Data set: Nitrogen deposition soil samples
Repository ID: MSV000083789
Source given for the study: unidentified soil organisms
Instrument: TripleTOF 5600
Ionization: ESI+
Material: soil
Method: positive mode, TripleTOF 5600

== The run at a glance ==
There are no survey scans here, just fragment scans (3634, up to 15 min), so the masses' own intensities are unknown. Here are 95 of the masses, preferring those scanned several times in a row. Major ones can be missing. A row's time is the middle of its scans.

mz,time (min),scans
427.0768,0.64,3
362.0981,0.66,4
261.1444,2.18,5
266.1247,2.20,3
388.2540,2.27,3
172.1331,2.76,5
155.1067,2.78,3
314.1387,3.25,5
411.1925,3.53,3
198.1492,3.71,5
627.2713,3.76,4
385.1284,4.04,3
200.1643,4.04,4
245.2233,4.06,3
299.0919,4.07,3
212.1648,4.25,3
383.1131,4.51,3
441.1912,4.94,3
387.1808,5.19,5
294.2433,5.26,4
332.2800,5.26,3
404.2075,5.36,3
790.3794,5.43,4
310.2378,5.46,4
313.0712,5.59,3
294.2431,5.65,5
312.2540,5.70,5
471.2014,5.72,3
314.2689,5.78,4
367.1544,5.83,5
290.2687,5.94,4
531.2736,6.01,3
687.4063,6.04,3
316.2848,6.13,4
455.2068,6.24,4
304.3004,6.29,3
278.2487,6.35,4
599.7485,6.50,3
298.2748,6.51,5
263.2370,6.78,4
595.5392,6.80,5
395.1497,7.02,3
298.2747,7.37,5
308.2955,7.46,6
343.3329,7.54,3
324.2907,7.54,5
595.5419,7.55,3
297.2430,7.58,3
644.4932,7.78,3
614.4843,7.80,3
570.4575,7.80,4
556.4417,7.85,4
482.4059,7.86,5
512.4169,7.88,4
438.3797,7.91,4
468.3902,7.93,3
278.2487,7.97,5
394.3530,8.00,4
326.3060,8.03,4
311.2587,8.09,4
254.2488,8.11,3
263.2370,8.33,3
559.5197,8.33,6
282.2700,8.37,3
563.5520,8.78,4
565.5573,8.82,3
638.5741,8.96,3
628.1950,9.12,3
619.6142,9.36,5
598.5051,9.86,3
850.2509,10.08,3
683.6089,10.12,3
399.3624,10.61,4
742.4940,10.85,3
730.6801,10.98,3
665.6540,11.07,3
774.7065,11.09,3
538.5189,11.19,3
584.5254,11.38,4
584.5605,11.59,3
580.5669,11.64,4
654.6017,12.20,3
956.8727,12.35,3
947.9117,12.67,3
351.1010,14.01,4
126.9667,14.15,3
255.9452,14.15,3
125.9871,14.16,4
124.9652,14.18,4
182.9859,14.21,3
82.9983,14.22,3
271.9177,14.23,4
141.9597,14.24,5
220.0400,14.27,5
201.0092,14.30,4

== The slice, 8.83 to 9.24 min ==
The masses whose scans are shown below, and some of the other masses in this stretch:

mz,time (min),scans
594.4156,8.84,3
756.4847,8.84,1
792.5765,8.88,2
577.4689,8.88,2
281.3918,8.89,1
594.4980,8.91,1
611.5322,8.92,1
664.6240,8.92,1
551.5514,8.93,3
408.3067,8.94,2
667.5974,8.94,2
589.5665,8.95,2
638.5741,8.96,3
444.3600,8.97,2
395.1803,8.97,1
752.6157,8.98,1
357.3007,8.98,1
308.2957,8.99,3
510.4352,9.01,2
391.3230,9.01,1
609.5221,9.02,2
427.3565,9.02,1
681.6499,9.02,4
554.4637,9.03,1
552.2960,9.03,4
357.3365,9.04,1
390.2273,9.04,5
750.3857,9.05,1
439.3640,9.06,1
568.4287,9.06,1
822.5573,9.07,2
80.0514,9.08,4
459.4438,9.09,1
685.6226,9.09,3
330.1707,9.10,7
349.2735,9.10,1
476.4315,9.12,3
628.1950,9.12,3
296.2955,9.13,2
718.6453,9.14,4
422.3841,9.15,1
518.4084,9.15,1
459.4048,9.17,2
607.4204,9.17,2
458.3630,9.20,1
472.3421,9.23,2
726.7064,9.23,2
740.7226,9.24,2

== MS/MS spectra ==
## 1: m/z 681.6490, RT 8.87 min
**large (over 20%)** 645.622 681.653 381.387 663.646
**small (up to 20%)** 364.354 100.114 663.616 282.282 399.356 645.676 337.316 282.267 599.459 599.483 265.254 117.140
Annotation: C42H85N2O4+; most likely C42H84N2O4 as [M+H]+. No structure assigned.

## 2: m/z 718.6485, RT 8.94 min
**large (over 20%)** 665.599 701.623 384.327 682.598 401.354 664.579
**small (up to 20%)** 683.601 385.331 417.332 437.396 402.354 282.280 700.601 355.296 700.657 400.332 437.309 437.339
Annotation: Ion formula probably C44H84N3O4+. (p = 0.83).
Peak formulas, by exact mass:
701.623 C44H81N2O4+ (NH3 lost)
665.599 C44H77N2O2+ (2 H2O + NH3 lost)
437.396 C28H53O3+
401.354 C26H45N2O+
384.327 C26H42NO+
355.296 C20H39N2O3+
282.280 C18H36NO+

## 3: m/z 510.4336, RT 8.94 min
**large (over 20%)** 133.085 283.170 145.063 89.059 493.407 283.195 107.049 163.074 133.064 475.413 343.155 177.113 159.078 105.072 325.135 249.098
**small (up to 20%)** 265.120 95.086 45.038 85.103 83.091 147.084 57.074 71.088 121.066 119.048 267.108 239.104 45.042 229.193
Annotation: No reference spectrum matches. No formula scored well. Losses from the precursor: NH3 to 493.407. Low-mass fragments fit 89.059 C4H9O2+, 85.103 C6H13+.

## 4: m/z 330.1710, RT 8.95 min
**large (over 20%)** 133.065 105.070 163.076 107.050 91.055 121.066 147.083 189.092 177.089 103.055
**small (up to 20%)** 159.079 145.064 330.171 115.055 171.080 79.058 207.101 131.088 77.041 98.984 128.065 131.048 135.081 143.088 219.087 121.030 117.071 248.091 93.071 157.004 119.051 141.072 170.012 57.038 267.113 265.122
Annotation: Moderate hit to 2,2`-{Methylenebis[(4,1-phenylene)oxymethylene]}bis(oxirane), c1cc(OCC2CO2)ccc1Cc1ccc(OCC2CO2)cc1; C19H20O4 as [M+NH4]+. The formula is firmer than the structure.
Peak formulas, by exact mass:
330.171 C19H24NO4+ (precursor)
189.092 C12H13O2+ (C7H11NO2 lost)
171.080 C12H11O+ (C7H13NO3 lost)
163.076 C10H11O2+ (C9H13NO2 lost)
159.079 C11H11O+ (C8H13NO3 lost)
145.064 C10H9O+ (C9H15NO3 lost)
141.072 C11H9+ (C8H15NO4 lost)
133.065 C9H9O+ (C10H15NO3 lost)
121.066 C8H9O+
117.071 C9H9+
115.055 C9H7+
107.050 C7H7O+
103.055 C8H7+
93.071 C7H9+
91.055 C7H7+

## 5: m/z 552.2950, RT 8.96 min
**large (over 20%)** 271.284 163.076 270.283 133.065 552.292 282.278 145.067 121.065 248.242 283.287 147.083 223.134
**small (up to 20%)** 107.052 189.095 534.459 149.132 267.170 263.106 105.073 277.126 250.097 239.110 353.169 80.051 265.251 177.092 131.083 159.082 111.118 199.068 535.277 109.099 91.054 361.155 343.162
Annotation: Ion formula probably C32H42NO7+. A better scan would help confirm this.

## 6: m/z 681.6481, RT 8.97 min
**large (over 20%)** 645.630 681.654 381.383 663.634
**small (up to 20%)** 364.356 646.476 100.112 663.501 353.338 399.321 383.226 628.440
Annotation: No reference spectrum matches. No formula scored well. Losses from the precursor: H2O to 663.634, 2 H2O to 645.630. Low-mass fragments fit 100.112 C6H14N+.

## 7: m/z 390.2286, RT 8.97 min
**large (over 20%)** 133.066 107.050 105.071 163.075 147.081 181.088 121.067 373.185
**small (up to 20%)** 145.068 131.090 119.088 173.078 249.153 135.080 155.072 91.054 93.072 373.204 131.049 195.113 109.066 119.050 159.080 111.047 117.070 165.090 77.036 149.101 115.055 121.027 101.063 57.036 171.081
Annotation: Ion formula C22H32NO5+; adduct and structure open. (p = 0.99).
Peak formulas, by exact mass:
373.204 C22H29O5+ (NH3 lost)
181.088 C10H13O3+
165.090 C10H13O2+
163.075 C10H11O2+
159.080 C11H11O+
155.072 C8H11O3+
147.081 C10H11O+
135.080 C9H11O+
133.066 C9H9O+
131.049 C9H7O+
121.067 C8H9O+
119.050 C8H7O+
117.070 C9H9+
109.066 C7H9O+
107.050 C7H7O+
105.071 C8H9+
91.054 C7H7+

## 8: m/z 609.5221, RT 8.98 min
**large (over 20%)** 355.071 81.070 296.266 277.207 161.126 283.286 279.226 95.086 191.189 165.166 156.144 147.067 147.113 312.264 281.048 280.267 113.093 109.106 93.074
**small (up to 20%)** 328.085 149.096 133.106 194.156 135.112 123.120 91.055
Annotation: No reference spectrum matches. No formula scored well. Low-mass fragments fit 135.112 C5H15N2O2+, 91.055 C7H7+.

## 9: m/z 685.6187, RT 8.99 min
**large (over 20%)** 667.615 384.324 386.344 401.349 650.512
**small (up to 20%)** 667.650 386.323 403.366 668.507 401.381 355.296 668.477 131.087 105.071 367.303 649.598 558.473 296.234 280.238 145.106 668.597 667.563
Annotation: C44H81N2O3+; most likely C44H80N2O3 as [M+H]+. No structure assigned. (p = 0.84). Class: Fatty Acyls.
Candidates for C44H80N2O3 [M+H]+, with the chance of each:
CCCCCCCCCCCCCCCCCC(=O)NCc1cccc(CNC(=O)CCCCCCCCCCC(O)CCCCCC)c1: 22%
CCCCCCCCCCCCCCCCCC(=O)NCc1cccc(CNC(=O)CCCCCCCCCCCCCCCCCO)c1 (in silico): 3%
other: 75%
Peak formulas, by exact mass:
667.615 C44H79N2O2+ (H2O lost)
649.598 C44H77N2O+ (2 H2O lost)
403.366 C26H47N2O+
401.381 C28H49O+
386.344 C26H44NO+
384.324 C26H42NO+
367.303 C26H39O+
355.296 C20H39N2O3+
131.087 C10H11+
105.071 C8H9+

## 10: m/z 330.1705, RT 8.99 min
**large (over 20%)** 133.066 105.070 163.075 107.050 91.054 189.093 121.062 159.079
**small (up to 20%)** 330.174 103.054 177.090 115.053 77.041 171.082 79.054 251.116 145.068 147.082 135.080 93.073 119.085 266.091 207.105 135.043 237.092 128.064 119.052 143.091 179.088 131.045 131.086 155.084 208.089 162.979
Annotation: [M+NH4]+ of C19H20O4. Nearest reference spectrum 2,2`-{Methylenebis[(4,1-phenylene)oxymethylene]}bis(oxirane), C(Oc1ccc(Cc2ccc(OCC3CO3)cc2)cc1)C1CO1; the fit is partial, so an isomer is as likely.
Peak formulas, by exact mass:
330.174 C19H24NO4+ (precursor)
237.092 C16H13O2+
189.093 C12H13O2+ (C7H11NO2 lost)
171.082 C12H11O+ (C7H13NO3 lost)
163.075 C10H11O2+ (C9H13NO2 lost)
147.082 C10H11O+ (C9H13NO3 lost)
133.066 C9H9O+ (C10H15NO3 lost)
119.085 C9H11+
107.050 C7H7O+
103.054 C8H7+
91.054 C7H7+
79.054 C6H7+

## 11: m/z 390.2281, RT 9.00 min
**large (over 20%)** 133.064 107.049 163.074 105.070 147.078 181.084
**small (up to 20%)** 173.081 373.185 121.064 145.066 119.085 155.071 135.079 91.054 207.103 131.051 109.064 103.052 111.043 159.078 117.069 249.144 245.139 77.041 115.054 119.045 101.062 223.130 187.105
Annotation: Ion formula C22H32NO5+; adduct and structure open. (p = 0.99).
Peak formulas, by exact mass:
245.139 C12H21O5+ (C10H11N lost)
207.103 C12H15O3+ (C10H17NO2 lost)
173.081 C8H13O4+
155.071 C8H11O3+
145.066 C10H9O+
133.064 C9H9O+
131.051 C9H7O+
121.064 C8H9O+
119.085 C9H11+
117.069 C9H9+
115.054 C9H7+
109.064 C7H9O+
107.049 C7H7O+
105.070 C8H9+
91.054 C7H7+

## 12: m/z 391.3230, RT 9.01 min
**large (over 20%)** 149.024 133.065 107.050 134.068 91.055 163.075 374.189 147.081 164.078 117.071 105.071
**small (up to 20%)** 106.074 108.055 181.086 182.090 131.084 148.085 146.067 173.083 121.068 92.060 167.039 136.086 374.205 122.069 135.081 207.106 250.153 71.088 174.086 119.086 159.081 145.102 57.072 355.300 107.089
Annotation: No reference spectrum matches. No formula scored well. Low-mass fragments fit 105.071 C8H9+, 91.055 C7H7+.

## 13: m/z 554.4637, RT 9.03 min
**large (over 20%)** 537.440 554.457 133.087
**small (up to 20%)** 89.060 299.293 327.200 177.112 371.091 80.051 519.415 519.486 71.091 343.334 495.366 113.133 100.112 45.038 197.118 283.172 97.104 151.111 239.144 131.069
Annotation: C29H64NO8+; most likely C29H60O8 as [M+NH4]+. No structure assigned. (p = 0.94). Class: Organooxygen compounds.
Candidates for C29H60O8 [M+NH4]+, with the chance of each:
CCCCCCCCCCCCCCCOCCOCCOCCOCCOCCOCCOCCO: 51%
CC(C)CCCC(C)CCCC(C)CCOCCOCCOCCOCCOCCOCCOCCO: 5%
other: 44%
Peak formulas, by exact mass:
537.440 C29H61O8+ (NH3 lost)
327.200 C14H31O8+
299.293 C19H39O2+
113.133 C8H17+

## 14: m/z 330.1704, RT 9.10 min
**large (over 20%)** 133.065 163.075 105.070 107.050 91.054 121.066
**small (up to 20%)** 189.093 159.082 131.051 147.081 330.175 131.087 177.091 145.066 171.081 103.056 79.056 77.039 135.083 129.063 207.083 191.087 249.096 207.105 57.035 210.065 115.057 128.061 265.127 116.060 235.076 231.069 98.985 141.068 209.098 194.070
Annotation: Formula C19H20O4, ion [M+NH4]+. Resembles 2,2`-{Methylenebis[(4,1-phenylene)oxymethylene]}bis(oxirane) (c1cc(OCC2CO2)ccc1Cc1ccc(OCC2CO2)cc1) but not peak for peak; possibly an isomer.
Peak formulas, by exact mass:
235.076 C16H11O2+
189.093 C12H13O2+ (C7H11NO2 lost)
171.081 C12H11O+ (C7H13NO3 lost)
163.075 C10H11O2+ (C9H13NO2 lost)
159.082 C11H11O+ (C8H13NO3 lost)
147.081 C10H11O+ (C9H13NO3 lost)
145.066 C10H9O+ (C9H15NO3 lost)
133.065 C9H9O+ (C10H15NO3 lost)
121.066 C8H9O+
107.050 C7H7O+
91.054 C7H7+
79.056 C6H7+
77.039 C6H5+

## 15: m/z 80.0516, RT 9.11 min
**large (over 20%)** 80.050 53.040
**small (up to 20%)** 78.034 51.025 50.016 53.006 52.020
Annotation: Ion formula C5H6N+; adduct and structure open. (p = 0.91).
Peak formulas, by exact mass:
80.050 C5H6N+ (precursor)
53.040 C4H5+ (HCN lost)

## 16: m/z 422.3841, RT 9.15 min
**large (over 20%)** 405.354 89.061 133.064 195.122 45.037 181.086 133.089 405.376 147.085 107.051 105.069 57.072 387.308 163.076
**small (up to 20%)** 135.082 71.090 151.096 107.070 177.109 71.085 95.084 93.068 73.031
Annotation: C23H52NO5+; most likely C23H48O5 as [M+NH4]+. No structure assigned.

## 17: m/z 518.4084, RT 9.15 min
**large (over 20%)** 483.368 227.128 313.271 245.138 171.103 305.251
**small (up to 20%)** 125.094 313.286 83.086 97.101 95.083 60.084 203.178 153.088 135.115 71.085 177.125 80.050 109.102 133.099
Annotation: Ion formula probably C28H56NO7+.
Peak formulas, by exact mass:
483.368 C28H51O6+ (H2O + NH3 lost)
313.271 C19H37O3+
245.138 C12H21O5+
227.128 C12H19O4+
203.178 C15H23+
171.103 C9H15O3+
109.102 C8H13+
97.101 C7H13+
83.086 C6H11+
71.085 C5H11+

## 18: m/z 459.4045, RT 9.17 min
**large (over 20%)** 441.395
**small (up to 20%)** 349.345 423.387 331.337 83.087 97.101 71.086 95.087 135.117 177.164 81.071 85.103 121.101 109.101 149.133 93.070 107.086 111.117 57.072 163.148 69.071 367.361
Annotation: Likely the lipid MG 24:0;O (C27H54O5, [M+H]+). (p = 0.70).
Peak formulas, by exact mass:
441.395 C27H53O4+ (H2O lost)
423.387 C27H51O3+ (2 H2O lost)
349.345 C24H45O+
331.337 C24H43+
177.164 C13H21+
149.133 C11H17+
135.117 C10H15+
121.101 C9H13+
109.101 C8H13+
97.101 C7H13+
95.087 C7H11+
85.103 C6H13+
83.087 C6H11+
81.071 C6H9+
71.086 C5H11+

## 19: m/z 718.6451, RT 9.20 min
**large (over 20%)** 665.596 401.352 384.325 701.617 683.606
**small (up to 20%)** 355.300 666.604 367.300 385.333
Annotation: C44H84N3O4+; most likely C44H80N2O4 as [M+NH4]+. No structure assigned. (p = 0.72).
Peak formulas, by exact mass:
701.617 C44H81N2O4+ (NH3 lost)
683.606 C44H79N2O3+ (H2O + NH3 lost)
665.596 C44H77N2O2+ (2 H2O + NH3 lost)
401.352 C26H45N2O+
355.300 C25H39O+

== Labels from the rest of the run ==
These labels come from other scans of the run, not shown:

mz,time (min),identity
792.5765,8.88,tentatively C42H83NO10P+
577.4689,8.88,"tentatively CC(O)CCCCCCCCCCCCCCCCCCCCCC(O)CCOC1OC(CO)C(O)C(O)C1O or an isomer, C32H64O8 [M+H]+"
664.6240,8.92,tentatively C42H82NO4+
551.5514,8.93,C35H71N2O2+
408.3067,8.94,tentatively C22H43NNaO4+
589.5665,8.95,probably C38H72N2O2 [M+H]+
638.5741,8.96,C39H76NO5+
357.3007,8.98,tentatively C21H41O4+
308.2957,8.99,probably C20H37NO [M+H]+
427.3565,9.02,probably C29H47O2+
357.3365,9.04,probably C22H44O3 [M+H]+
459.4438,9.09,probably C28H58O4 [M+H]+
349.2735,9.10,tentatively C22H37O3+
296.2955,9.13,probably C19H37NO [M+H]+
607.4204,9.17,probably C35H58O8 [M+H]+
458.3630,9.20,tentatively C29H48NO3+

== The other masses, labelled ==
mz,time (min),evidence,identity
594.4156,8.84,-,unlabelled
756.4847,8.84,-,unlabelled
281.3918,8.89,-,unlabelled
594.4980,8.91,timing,probably [M+NH4]+ of the molecule that gives 577.4689 (C32H64O8)
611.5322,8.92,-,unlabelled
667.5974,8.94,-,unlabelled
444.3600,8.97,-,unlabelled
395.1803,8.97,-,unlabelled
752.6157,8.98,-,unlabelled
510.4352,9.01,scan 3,unlabelled
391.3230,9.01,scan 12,unlabelled
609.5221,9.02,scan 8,unlabelled
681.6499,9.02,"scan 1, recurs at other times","probably C42H84N2O4 [M+H]+ (perhaps background, or a peak's tail)"
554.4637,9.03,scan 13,probably C29H60O8 [M+NH4]+
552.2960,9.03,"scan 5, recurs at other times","tentatively C32H42NO7+ (perhaps background, or a peak's tail)"
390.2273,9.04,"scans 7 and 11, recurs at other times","C22H32NO5+ (perhaps background, or a peak's tail)"
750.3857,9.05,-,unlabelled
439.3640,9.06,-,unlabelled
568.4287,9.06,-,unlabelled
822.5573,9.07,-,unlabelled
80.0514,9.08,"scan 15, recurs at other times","C5H6N+ (perhaps background, or a peak's tail)"
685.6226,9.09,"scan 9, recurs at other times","probably C44H80N2O3 [M+H]+ (perhaps background, or a peak's tail)"
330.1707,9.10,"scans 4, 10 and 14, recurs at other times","tentatively 2,2`-{Methylenebis[(4,1-phenylene)oxymethylene]}bis(oxirane) or an isomer, C19H20O4 [M+NH4]+, usually a lab contaminant (perhaps background, or a peak's tail)"
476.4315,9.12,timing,probably [M+NH4]+ of the molecule that gives 459.4048 (likely MG 24:0;O)
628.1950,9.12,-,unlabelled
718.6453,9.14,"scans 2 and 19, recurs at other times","probably C44H80N2O4 [M+NH4]+ (perhaps background, or a peak's tail)"
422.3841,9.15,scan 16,probably C23H48O5 [M+NH4]+
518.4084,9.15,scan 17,tentatively C28H56NO7+
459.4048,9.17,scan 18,"likely MG 24:0;O, C27H54O5 [M+H]+"
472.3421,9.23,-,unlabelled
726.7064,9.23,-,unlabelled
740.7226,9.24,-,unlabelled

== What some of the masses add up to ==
- At 8.88 min, 2 masses probably come from one molecule, tentatively CC(O)CCCCCCCCCCCCCCCCCCCCCC(O)CCOC1OC(CO)C(O)C(O)C1O or an isomer (C32H64O8): 577.4689 [M+H]+ and 594.4980 [M+NH4]+.
- At 9.17 min, 2 masses probably come from one molecule, likely MG 24:0;O (C27H54O5): 459.4048 [M+H]+ and 476.4315 [M+NH4]+.